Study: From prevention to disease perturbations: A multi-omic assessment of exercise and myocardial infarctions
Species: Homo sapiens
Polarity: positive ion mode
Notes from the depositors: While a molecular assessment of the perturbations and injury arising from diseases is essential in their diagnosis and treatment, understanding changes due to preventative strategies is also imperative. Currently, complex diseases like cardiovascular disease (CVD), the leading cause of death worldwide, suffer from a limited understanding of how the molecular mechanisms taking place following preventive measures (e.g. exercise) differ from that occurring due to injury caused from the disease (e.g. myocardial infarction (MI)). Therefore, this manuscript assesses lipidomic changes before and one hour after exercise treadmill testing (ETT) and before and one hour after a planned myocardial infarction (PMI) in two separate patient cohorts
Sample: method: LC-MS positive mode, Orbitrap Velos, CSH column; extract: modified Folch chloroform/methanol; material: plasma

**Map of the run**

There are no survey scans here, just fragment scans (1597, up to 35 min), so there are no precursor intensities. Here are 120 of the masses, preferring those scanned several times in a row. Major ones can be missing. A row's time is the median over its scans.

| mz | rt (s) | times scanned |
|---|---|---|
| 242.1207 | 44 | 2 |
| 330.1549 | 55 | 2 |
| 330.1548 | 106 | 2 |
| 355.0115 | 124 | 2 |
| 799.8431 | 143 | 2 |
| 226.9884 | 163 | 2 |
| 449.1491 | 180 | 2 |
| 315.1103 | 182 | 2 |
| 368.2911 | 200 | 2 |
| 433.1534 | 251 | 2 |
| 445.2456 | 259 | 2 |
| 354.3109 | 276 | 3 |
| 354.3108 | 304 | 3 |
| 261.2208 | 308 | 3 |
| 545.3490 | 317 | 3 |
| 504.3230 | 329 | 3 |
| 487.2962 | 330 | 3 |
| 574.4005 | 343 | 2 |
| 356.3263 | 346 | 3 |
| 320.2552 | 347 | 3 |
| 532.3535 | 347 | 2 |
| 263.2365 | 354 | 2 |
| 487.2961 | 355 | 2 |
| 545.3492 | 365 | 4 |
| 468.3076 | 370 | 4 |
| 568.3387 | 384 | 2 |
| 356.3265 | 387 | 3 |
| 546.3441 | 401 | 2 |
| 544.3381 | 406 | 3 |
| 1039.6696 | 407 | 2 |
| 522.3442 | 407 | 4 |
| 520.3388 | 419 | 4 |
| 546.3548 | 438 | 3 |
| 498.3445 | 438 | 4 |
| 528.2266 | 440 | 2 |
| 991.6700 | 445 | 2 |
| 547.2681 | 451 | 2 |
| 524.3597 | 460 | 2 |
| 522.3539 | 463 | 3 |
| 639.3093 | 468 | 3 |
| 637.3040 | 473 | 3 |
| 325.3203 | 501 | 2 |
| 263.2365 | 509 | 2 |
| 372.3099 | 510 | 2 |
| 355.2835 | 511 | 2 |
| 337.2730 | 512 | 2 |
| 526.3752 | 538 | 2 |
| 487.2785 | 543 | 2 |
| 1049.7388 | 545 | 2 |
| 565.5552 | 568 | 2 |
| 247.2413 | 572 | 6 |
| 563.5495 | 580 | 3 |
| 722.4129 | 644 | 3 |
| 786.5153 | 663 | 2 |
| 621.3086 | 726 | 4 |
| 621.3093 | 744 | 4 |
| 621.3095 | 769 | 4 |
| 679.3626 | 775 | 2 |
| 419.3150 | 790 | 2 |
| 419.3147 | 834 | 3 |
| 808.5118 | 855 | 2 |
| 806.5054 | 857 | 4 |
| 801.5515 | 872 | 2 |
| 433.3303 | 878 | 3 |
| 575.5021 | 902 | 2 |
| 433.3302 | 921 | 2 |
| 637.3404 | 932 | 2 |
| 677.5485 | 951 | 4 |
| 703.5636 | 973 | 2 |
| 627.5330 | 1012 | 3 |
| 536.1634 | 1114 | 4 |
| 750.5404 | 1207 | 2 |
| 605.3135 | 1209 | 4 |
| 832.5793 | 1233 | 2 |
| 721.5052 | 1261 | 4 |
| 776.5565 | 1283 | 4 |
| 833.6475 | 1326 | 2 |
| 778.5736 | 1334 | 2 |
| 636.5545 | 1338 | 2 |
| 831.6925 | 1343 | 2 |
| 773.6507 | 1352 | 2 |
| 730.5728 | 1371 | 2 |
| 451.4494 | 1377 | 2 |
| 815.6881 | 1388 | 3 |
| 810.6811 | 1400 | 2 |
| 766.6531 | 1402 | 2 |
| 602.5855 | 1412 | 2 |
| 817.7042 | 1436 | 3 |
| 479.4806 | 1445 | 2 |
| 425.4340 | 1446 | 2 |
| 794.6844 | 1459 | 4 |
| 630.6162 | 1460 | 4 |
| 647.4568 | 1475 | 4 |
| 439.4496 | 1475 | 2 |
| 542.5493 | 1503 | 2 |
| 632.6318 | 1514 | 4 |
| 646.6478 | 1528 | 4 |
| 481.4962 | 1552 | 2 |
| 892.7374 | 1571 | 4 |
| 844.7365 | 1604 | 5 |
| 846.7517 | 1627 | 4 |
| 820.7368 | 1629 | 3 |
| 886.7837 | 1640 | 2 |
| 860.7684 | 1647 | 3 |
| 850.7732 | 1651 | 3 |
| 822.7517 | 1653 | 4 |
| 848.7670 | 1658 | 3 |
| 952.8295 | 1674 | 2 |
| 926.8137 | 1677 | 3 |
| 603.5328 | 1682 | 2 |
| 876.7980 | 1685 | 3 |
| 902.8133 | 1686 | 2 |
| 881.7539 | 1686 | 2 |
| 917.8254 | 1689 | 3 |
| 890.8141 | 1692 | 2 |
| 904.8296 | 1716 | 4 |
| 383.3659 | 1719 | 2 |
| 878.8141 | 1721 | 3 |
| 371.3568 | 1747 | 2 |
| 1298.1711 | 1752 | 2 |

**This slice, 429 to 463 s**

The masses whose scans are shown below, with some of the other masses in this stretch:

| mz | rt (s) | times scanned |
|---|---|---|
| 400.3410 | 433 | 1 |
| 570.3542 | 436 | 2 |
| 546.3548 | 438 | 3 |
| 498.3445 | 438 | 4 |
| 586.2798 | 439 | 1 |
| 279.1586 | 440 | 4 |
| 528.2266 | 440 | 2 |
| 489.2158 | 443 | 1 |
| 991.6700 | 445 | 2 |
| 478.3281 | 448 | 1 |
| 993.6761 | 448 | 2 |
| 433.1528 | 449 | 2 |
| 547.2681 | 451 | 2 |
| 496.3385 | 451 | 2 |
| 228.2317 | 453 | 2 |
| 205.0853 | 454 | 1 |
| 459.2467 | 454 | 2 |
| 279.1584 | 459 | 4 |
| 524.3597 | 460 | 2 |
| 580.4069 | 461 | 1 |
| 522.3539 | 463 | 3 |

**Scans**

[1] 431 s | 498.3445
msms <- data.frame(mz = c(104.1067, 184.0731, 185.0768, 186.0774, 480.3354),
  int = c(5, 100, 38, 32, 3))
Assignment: Tentative composition C24H51NO7P+. The selected precursor is its M+2 isotope peak.

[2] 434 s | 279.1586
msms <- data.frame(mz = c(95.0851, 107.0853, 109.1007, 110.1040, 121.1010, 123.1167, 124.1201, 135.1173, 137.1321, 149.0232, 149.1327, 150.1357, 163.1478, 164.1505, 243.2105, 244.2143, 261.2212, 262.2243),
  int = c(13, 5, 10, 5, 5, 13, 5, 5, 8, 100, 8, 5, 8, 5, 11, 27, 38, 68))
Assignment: C16H23O4+; most likely C16H22O4 as [M+H]+. No structure assigned.

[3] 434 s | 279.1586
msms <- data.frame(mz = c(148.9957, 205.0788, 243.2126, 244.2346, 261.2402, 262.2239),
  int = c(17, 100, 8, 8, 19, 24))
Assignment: The ion is C16H23O4+. A better scan would help confirm this. Much of the strong signal is not assigned to this ion.

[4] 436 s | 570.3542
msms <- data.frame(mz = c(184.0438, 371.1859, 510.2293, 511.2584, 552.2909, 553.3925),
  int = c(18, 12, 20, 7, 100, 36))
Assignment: The ion is C30H53NO7P+. A better scan would help confirm this. Much of the strong signal is not assigned to this ion.

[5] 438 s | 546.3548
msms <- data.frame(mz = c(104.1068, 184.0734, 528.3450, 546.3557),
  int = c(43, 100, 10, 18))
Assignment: Likely the lipid LPC 20:3 (C28H52NO7P, [M+H]+).
Peaks: 546.3557 precursor | 528.3450 C28H51NO6P+ (H2O lost) | 184.0734 C5H15NO4P+ | 104.1068 C5H14NO+

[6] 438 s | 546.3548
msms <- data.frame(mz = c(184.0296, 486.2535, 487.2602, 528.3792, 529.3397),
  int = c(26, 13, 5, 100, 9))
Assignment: The ion is C28H53NO7P+. A better scan would help confirm this. Much of the strong signal is not assigned to this ion.

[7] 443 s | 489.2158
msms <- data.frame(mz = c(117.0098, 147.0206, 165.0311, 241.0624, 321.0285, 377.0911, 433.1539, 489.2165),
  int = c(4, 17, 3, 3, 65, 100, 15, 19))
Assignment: Neutral losses: C4H8 to 433.1539. Ranked ion formulas (unconfirmed): C23H39O7P2+ 0.30.

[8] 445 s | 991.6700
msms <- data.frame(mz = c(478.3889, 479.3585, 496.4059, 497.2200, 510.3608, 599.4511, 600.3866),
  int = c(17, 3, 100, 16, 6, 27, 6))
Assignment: The ion is C48H101N2O14P2+. A better scan would help confirm this.
Peaks: 600.3866 C28H59NO10P+ | 599.4511 C34H63O8+ | 478.3889 C29H52NO4+

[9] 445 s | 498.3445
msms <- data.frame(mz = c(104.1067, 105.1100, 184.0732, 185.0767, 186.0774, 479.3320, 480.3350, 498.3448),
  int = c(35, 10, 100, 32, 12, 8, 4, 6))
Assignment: The ion is C24H51NO7P+. Class: Glycerophospholipids. The selected precursor is its M+2 isotope peak.

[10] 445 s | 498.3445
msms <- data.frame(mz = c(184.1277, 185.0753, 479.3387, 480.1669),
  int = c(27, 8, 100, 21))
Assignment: Tentative composition C24H51NO7P+. Class: Glycerophospholipids. The selected precursor is its M+2 isotope peak.

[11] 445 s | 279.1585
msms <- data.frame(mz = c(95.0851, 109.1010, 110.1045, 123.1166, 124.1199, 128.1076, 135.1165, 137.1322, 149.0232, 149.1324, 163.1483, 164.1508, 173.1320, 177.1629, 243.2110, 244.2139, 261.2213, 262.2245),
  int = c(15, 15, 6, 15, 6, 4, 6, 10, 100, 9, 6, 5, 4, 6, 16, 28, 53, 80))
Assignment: C16H23O4+; most likely C16H22O4 as [M+H]+. No structure assigned.

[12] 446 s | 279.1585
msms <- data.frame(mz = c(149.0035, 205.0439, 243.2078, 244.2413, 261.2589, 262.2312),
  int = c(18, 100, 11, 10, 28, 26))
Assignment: The ion is C16H23O4+. A better scan would help confirm this. Much of the strong signal is not assigned to this ion.

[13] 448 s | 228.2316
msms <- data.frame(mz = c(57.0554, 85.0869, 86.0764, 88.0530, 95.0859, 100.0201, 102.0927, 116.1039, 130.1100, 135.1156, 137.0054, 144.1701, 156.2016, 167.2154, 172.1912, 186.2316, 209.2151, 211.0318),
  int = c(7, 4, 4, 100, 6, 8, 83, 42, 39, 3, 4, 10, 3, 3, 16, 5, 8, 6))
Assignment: Tentative composition C14H30NO+. A better scan would help confirm this.

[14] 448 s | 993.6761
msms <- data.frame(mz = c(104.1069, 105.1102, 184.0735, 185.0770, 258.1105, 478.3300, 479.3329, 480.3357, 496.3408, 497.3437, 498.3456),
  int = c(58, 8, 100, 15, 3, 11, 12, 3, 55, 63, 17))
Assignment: Tentative composition C48H101N2O14P2+. The selected precursor is its M+2 isotope peak.

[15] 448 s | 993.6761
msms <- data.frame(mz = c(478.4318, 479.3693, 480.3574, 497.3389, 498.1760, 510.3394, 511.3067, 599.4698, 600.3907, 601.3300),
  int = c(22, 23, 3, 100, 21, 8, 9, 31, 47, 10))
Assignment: Tentative composition C48H101N2O14P2+. The selected precursor is its M+2 isotope peak.

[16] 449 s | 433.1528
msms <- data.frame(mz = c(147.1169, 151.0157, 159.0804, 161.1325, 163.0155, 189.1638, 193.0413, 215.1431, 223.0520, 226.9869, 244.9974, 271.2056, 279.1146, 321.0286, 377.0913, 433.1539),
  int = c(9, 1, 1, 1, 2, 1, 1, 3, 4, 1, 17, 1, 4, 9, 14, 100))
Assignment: Neutral losses: C4H8 to 377.0913. Low-mass fragments fit 161.1325 C12H17+, 147.1169 C11H15+. Ranked ion formulas (unconfirmed): C19H31O7P2+ 0.42; C24H27NaO4P+ 0.13.

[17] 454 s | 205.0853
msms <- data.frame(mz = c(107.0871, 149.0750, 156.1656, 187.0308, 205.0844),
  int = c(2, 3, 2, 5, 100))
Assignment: Tentative composition C12H13O3+. A better scan would help confirm this.

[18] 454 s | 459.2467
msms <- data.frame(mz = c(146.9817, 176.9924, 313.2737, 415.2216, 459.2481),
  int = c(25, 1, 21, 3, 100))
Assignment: Tentatively C=COP(=O)(O)OCC(O)COC(=O)CCCCCCCCCCCCCCC or a related isomer (C21H41O7P, [M+Na]+).
Peaks: 459.2481 precursor | 415.2216 C19H37NaO6P+ (C2H4O lost) | 313.2737 C19H37O3+ | 146.9817 C2H5NaO4P+
Structure candidates for C21H41O7P [M+Na]+, most likely first: C=COP(=O)(O)OCC(O)COC(=O)CCCCCCCCCCCCCCC (25%) | CCCCCCCCCCCCCCCC(=O)OCC(O)COP1(=O)OCCO1 (in silico) (10%) | something else (65%)

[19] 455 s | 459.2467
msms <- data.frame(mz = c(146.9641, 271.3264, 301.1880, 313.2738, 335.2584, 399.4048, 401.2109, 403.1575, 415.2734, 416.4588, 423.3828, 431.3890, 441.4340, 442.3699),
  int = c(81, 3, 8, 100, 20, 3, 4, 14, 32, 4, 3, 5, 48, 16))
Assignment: Tentative composition C21H41NaO7P+. A better scan would help confirm this.

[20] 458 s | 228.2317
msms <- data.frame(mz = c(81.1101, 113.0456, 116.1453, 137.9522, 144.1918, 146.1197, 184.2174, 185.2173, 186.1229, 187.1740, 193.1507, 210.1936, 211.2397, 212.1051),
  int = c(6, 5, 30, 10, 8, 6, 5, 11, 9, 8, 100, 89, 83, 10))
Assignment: Tentative composition C14H30NO+. A better scan would help confirm this. Much of the strong signal is not assigned to this ion.

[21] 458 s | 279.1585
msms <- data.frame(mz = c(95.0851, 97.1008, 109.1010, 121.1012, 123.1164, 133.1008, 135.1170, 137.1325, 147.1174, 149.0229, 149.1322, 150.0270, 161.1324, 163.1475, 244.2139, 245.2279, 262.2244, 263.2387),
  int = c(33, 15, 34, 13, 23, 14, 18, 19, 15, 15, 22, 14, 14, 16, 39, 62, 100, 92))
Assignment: The ion is C16H23O4+.

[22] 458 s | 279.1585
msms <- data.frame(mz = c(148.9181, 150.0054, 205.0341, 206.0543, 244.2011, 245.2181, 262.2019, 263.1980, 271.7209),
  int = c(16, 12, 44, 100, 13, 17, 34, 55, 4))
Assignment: The ion is C16H23O4+. A better scan would help confirm this. Much of the strong signal is not assigned to this ion.

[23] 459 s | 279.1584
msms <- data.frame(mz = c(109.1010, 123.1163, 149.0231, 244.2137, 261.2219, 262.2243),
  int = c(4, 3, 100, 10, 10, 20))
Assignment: Tentatively Dibutyl phthalate, CCCCOC(=O)c1ccccc1C(=O)OCCCC or a related isomer (C16H22O4, [M+H]+). A better scan would help confirm this.
Peaks: 149.0231 C8H5O3+

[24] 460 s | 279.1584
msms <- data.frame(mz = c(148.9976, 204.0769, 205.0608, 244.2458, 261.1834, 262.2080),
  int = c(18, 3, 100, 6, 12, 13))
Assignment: The ion is C16H23O4+. A better scan would help confirm this. Much of the strong signal is not assigned to this ion.

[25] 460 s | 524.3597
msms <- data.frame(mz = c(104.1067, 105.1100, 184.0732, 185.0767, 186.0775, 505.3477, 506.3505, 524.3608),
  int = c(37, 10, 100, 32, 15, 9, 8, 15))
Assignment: Tentative composition C26H53NO7P+. The selected precursor is its M+2 isotope peak.

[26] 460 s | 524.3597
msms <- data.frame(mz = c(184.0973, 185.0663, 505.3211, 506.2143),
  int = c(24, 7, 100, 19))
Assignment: Tentative composition C26H53NO7P+. The selected precursor is its M+2 isotope peak.

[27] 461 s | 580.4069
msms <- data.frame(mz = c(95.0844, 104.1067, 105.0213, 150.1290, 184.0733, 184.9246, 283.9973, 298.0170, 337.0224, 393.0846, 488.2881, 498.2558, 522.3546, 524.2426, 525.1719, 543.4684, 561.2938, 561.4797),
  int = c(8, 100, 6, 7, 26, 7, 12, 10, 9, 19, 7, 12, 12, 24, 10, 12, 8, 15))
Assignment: Tentative composition C28H59N3O7P+. A better scan would help confirm this.
Peaks: 522.3546 C26H53NO7P+ (C2H6N2 lost) | 184.0733 C5H15NO4P+ | 104.1067 C5H14NO+

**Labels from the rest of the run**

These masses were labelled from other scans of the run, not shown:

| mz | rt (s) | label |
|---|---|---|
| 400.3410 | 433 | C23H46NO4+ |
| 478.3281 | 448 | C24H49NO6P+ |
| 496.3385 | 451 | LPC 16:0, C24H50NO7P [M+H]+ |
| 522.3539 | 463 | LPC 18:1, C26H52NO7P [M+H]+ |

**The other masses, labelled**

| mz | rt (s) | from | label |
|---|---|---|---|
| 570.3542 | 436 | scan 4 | probably C30H53NO7P+ (the spectrum may be mixed) |
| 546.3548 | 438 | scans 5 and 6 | likely LPC 20:3, C28H52NO7P [M+H]+ |
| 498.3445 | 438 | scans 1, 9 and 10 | perhaps an isotope peak of C24H51NO7P+ |
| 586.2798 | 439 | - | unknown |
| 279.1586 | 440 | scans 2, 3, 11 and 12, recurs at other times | probably C16H22O4 [M+H]+ (perhaps background, or a peak's tail) |
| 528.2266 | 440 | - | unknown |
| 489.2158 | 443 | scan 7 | unknown |
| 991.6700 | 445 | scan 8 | probably C48H101N2O14P2+ |
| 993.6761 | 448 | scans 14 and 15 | perhaps an isotope peak of C48H101N2O14P2+ |
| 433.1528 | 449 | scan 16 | unknown |
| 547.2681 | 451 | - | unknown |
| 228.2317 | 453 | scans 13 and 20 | tentatively C14H30NO+ |
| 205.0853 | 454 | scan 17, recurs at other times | tentatively C12H13O3+ (perhaps background, or a peak's tail) |
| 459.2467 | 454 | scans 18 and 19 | tentatively C=COP(=O)(O)OCC(O)COC(=O)CCCCCCCCCCCCCCC or an isomer, C21H41O7P [M+Na]+ |
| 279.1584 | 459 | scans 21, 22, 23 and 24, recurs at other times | tentatively Dibutyl phthalate or an isomer, C16H22O4 [M+H]+, usually a lab contaminant (perhaps background, or a peak's tail) |
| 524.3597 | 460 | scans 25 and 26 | perhaps an isotope peak of C26H53NO7P+ |
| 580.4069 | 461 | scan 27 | tentatively C28H59N3O7P+ |